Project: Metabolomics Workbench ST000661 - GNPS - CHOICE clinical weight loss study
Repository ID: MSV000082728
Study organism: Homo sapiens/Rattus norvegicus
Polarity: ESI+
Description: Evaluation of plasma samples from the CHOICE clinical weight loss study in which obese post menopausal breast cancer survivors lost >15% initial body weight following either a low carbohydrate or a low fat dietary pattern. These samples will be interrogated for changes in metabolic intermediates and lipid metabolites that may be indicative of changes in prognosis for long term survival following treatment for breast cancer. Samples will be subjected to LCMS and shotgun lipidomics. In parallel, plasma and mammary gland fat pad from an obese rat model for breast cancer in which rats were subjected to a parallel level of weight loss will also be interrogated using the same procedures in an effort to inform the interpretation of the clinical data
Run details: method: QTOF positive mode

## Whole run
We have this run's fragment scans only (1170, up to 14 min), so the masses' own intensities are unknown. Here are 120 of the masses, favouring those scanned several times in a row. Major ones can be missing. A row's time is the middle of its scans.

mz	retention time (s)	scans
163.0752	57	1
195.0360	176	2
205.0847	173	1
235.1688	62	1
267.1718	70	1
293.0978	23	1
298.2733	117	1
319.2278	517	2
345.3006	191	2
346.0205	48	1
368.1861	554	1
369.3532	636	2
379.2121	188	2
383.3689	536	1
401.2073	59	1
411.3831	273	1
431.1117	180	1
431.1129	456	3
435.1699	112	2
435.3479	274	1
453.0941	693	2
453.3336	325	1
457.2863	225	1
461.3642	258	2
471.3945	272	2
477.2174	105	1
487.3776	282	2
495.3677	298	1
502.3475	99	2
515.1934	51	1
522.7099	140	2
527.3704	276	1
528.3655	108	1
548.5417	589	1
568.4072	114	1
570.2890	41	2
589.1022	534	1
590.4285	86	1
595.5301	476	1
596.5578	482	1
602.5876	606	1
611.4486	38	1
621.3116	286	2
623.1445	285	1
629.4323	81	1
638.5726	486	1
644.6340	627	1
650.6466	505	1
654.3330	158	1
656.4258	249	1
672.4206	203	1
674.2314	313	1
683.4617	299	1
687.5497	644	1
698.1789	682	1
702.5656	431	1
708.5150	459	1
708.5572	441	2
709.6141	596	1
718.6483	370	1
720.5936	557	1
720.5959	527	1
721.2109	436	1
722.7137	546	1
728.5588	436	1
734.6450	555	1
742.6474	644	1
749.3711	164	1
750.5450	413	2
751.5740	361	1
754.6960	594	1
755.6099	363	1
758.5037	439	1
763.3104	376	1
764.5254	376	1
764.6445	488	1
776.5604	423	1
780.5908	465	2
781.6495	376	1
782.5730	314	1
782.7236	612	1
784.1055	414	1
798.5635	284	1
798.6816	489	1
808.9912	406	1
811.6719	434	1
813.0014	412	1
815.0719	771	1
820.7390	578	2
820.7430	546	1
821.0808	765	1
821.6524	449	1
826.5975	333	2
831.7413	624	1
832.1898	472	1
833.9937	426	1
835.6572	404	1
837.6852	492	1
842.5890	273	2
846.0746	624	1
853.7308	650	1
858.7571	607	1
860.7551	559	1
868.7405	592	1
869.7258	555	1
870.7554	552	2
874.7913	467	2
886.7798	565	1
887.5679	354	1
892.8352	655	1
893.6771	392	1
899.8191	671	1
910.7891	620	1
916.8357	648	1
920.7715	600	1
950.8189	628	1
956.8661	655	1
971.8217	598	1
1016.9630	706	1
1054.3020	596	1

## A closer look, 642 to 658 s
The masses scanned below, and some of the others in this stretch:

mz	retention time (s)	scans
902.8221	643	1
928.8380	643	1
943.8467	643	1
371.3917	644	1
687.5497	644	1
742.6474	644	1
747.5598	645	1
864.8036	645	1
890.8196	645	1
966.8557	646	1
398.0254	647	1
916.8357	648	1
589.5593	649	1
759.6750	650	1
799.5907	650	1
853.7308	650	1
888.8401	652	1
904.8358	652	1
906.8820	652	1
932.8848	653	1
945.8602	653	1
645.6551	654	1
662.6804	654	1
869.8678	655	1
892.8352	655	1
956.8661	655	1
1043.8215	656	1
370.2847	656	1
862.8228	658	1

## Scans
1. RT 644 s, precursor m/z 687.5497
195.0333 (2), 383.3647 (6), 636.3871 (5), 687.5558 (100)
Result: Ion formula probably C45H76KO2+. This ion alone may not settle the call.

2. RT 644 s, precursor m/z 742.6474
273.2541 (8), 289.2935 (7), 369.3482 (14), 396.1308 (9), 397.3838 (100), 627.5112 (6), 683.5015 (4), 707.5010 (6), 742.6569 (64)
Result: C51H84NO2+; most likely C51H80O2 as [M+NH4]+. No structure assigned. A better scan would help confirm this.
Assigned peaks:
  742.6569 = C51H84NO2+ (precursor)
  627.5112 = C44H67O2+
  397.3838 = C29H49+

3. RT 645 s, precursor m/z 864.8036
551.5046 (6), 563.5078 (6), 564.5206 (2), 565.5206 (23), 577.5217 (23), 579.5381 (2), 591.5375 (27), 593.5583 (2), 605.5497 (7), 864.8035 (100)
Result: Lipid: TG 51:1 (C54H102O6, [M+NH4]+).
Assigned peaks:
  864.8035 = C54H106NO6+ (precursor)
  605.5497 = C39H73O4+
  591.5375 = C38H71O4+
  579.5381 = C37H71O4+
  577.5217 = C37H69O4+
  565.5206 = C36H69O4+
  563.5078 = C36H67O4+
  551.5046 = C35H67O4+

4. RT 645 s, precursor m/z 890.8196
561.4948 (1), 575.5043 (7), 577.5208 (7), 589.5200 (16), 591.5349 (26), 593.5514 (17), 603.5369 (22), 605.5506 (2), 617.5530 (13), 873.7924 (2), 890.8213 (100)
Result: [M+NH4]+ of TG 53:2, C56H104O6 (rule-based lipid annotation). Only the total of carbons and double bonds is known.
Assigned peaks:
  890.8213 = C56H108NO6+ (precursor)
  873.7924 = C56H105O6+ (NH3 lost)
  617.5530 = C40H73O4+
  605.5506 = C39H73O4+
  603.5369 = C39H71O4+
  593.5514 = C38H73O4+
  591.5349 = C38H71O4+
  589.5200 = C38H69O4+
  577.5208 = C37H69O4+
  575.5043 = C37H67O4+

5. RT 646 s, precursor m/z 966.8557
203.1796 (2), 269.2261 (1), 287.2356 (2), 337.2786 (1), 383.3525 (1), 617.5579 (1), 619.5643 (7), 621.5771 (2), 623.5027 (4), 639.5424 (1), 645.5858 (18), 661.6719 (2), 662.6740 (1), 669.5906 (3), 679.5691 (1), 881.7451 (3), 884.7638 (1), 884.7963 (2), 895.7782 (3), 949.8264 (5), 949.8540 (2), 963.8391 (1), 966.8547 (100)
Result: [M+NH4]+ of TG 59:6, C62H108O6 (rule-based lipid annotation).
Assigned peaks:
  966.8547 = C62H112NO6+ (precursor)
  949.8264 = C62H109O6+ (NH3 lost)
  895.7782 = C58H103O6+ (C4H9N lost)
  679.5691 = C45H75O4+
  645.5858 = C42H77O4+
  623.5027 = C41H67O4+
  619.5643 = C40H75O4+
  383.3525 = C24H47O3+
  287.2356 = C20H31O+
  269.2261 = C20H29+
  203.1796 = C15H23+

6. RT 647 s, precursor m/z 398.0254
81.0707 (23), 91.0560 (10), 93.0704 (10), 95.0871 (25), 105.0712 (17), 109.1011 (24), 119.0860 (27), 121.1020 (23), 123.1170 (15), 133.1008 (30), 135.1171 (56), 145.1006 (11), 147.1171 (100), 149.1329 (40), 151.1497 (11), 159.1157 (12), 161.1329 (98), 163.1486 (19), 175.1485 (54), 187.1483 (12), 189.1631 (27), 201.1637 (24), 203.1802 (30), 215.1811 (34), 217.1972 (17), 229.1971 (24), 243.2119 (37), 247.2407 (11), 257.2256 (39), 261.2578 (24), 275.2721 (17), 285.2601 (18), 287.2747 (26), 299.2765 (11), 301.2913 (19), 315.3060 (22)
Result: Fragments with one fitting formula: 163.1486 C12H19+, 161.1329 C12H17+, 151.1497 C11H19+, 149.1329 C11H17+, 147.1171 C11H15+, 135.1171 C10H15+, 123.1170 C9H15+, 121.1020 C9H13+, 119.0860 C9H11+, 105.0712 C8H9+, 95.0871 C7H11+, 93.0704 C7H9+, 81.0707 C6H9+.

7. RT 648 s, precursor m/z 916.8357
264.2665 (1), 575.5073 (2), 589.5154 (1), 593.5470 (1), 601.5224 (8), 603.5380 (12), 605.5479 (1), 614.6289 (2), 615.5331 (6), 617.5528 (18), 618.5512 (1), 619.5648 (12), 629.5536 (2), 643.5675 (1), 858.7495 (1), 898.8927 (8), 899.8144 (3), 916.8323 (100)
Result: Lipid: TG 55:3 (C58H106O6, [M+NH4]+).
Assigned peaks:
  916.8323 = C58H110NO6+ (precursor)
  899.8144 = C58H107O6+ (NH3 lost)
  858.7495 = C54H100NO6+ (C4H10 lost)
  643.5675 = C42H75O4+
  629.5536 = C41H73O4+
  619.5648 = C40H75O4+
  618.5512 = C39H72NO4+
  617.5528 = C40H73O4+
  615.5331 = C40H71O4+
  614.6289 = C42H80NO+
  605.5479 = C39H73O4+
  603.5380 = C39H71O4+
  601.5224 = C39H69O4+
  593.5470 = C38H73O4+
  589.5154 = C38H69O4+
  575.5073 = C37H67O4+

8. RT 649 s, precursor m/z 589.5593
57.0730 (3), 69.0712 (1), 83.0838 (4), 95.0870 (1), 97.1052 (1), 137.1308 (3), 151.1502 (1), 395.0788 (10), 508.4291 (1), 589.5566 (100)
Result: Ion formula probably C39H73O3+.

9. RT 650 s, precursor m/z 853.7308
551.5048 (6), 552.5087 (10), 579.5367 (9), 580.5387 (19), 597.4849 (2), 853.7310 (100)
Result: Ion formula probably C53H98NaO6+. Likely class: Glycerolipids. This ion alone may not settle the call.
Assigned peaks:
  853.7310 = C53H98NaO6+ (precursor)
  597.4849 = C37H66NaO4+

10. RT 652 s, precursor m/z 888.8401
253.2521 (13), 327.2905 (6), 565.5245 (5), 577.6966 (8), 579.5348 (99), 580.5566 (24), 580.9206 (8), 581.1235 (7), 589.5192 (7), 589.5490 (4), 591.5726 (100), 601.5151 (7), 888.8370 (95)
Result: Ion formula probably C57H110NO5+.
Assigned peaks:
  888.8370 = C57H110NO5+ (precursor)
  591.5726 = C39H75O3+
  589.5192 = C38H69O4+
  579.5348 = C37H71O4+
  565.5245 = C36H69O4+
  327.2905 = C20H39O3+
  253.2521 = C17H33O+

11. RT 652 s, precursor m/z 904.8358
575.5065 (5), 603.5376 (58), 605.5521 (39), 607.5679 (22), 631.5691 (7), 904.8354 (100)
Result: Lipid: TG 54:2 (C57H106O6, [M+NH4]+). Only the total of carbons and double bonds is known.
Assigned peaks:
  904.8354 = C57H110NO6+ (precursor)
  631.5691 = C41H75O4+
  607.5679 = C39H75O4+
  605.5521 = C39H73O4+
  603.5376 = C39H71O4+
  575.5065 = C37H67O4+

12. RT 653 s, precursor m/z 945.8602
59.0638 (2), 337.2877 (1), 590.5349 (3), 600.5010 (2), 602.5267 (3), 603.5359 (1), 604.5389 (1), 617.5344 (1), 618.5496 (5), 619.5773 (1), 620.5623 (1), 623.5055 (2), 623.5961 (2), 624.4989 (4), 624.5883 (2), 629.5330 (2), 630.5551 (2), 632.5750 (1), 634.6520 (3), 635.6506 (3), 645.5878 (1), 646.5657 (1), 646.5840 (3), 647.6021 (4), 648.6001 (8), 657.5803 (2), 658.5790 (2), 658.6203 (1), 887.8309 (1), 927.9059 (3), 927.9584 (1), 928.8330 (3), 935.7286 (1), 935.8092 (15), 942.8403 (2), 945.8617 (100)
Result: The ion is C59H113N2O6+. This ion alone may not settle the call.
Assigned peaks:
  945.8617 = C59H113N2O6+ (precursor)
  928.8330 = C59H110NO6+ (NH3 lost)
  658.6203 = C43H80NO3+
  658.5790 = C42H76NO4+
  647.6021 = C42H79O4+
  646.5840 = C41H76NO4+
  645.5878 = C42H77O4+
  634.6520 = C42H84NO2+
  623.5961 = C40H79O4+
  623.5055 = C36H67N2O6+
  620.5623 = C39H74NO4+
  619.5773 = C39H75N2O3+
  618.5496 = C39H72NO4+
  590.5349 = C34H72NO6+

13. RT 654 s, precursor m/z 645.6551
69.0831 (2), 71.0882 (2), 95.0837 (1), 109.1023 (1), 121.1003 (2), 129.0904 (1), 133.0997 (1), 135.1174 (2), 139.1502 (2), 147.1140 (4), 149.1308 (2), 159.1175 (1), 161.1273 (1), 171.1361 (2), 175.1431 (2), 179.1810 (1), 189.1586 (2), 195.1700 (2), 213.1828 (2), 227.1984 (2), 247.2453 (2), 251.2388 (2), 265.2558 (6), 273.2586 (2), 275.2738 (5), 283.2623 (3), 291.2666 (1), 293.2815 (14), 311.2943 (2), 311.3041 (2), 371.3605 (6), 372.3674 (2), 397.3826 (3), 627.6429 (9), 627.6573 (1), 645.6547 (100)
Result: Ion formula probably C44H85O2+.

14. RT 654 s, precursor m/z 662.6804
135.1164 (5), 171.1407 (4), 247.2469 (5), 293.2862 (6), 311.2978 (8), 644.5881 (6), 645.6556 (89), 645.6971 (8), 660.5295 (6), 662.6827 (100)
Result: Ion formula probably C44H88NO2+.
Possible structures for C44H84O2 [M+NH4]+ (probability):
  [(9Z,12Z)-octadeca-9,12-dienyl] hexacosanoate, CCCCCC=CCC=CCCCCCCCCOC(=O)CCCCCCCCCCCCCCCCCCCCCCCCC 0.10
  [(Z)-tetracos-15-enyl] (Z)-icos-11-enoate, CCCCCCCCC=CCCCCCCCCCCCCCCOC(=O)CCCCCCCCCC=CCCCCCCCC 0.04
  not listed 0.86
Assigned peaks:
  662.6827 = C44H88NO2+ (precursor)
  645.6556 = C44H85O2+ (NH3 lost)
  311.2978 = C20H39O2+
  293.2862 = C20H37O+
  135.1164 = C10H15+

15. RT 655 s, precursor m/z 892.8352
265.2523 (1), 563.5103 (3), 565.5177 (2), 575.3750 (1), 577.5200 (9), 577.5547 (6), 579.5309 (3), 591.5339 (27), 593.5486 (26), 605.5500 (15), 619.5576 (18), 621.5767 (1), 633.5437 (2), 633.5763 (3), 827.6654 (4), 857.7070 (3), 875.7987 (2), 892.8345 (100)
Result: The ion is C56H110NO6+.
Assigned peaks:
  892.8345 = C56H110NO6+ (precursor)
  605.5500 = C39H73O4+
  593.5486 = C38H73O4+
  591.5339 = C38H71O4+
  577.5547 = C38H73O3+
  577.5200 = C37H69O4+
  565.5177 = C36H69O4+
  265.2523 = C18H33O+

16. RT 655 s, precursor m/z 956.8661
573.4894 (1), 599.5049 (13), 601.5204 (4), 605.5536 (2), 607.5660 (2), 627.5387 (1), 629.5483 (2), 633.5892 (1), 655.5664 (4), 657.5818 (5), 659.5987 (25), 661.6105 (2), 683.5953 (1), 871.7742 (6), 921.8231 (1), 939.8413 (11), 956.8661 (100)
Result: Lipid: TG 58:4 (C61H110O6, [M+NH4]+).
Assigned peaks:
  956.8661 = C61H114NO6+ (precursor)
  939.8413 = C61H111O6+ (NH3 lost)
  921.8231 = C61H109O5+ (H2O + NH3 lost)
  871.7742 = C56H103O6+ (C5H11N lost)
  683.5953 = C45H79O4+
  661.6105 = C43H81O4+
  659.5987 = C43H79O4+
  657.5818 = C43H77O4+
  655.5664 = C43H75O4+
  629.5483 = C41H73O4+
  627.5387 = C41H71O4+
  607.5660 = C39H75O4+
  605.5536 = C39H73O4+
  601.5204 = C39H69O4+
  599.5049 = C39H67O4+
  573.4894 = C37H65O4+

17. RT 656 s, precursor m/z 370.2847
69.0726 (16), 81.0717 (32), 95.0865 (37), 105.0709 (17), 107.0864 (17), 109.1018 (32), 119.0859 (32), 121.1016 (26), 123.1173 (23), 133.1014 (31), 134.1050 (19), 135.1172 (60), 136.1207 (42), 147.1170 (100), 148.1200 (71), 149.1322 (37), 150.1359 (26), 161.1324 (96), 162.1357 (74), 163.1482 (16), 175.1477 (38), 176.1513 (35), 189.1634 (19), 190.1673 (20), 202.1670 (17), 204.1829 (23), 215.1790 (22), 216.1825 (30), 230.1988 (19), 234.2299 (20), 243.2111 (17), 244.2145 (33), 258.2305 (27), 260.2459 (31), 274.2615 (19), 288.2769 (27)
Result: Fragments with one fitting formula: 147.1170 C11H15+, 135.1172 C10H15+, 133.1014 C10H13+, 123.1173 C9H15+, 121.1016 C9H13+, 119.0859 C9H11+, 109.1018 C8H13+, 107.0864 C8H11+, 105.0709 C8H9+, 95.0865 C7H11+.

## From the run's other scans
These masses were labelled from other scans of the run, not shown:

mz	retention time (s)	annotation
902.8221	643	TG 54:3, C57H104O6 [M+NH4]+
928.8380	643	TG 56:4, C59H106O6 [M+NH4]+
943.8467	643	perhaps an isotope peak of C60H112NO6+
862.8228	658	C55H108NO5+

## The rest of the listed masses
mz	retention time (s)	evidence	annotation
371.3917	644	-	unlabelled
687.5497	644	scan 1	tentatively C45H76KO2+
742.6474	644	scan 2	probably C51H80O2 [M+NH4]+
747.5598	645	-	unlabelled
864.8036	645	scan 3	TG 51:1, C54H102O6 [M+NH4]+
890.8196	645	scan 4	TG 53:2, C56H104O6 [M+NH4]+
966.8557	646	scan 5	TG 59:6, C62H108O6 [M+NH4]+
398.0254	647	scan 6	unlabelled
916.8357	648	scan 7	TG 55:3, C58H106O6 [M+NH4]+
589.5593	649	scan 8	tentatively C39H73O3+
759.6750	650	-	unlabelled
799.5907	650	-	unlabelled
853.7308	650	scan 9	tentatively C53H98NaO6+
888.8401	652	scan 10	tentatively C57H110NO5+
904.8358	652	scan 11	TG 54:2, C57H106O6 [M+NH4]+
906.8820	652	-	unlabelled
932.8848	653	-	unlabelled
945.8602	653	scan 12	probably C59H113N2O6+
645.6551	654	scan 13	tentatively C44H85O2+
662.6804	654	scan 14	tentatively C44H88NO2+
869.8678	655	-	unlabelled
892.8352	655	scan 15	C56H110NO6+
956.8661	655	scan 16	TG 58:4, C61H110O6 [M+NH4]+
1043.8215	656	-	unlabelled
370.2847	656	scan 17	unlabelled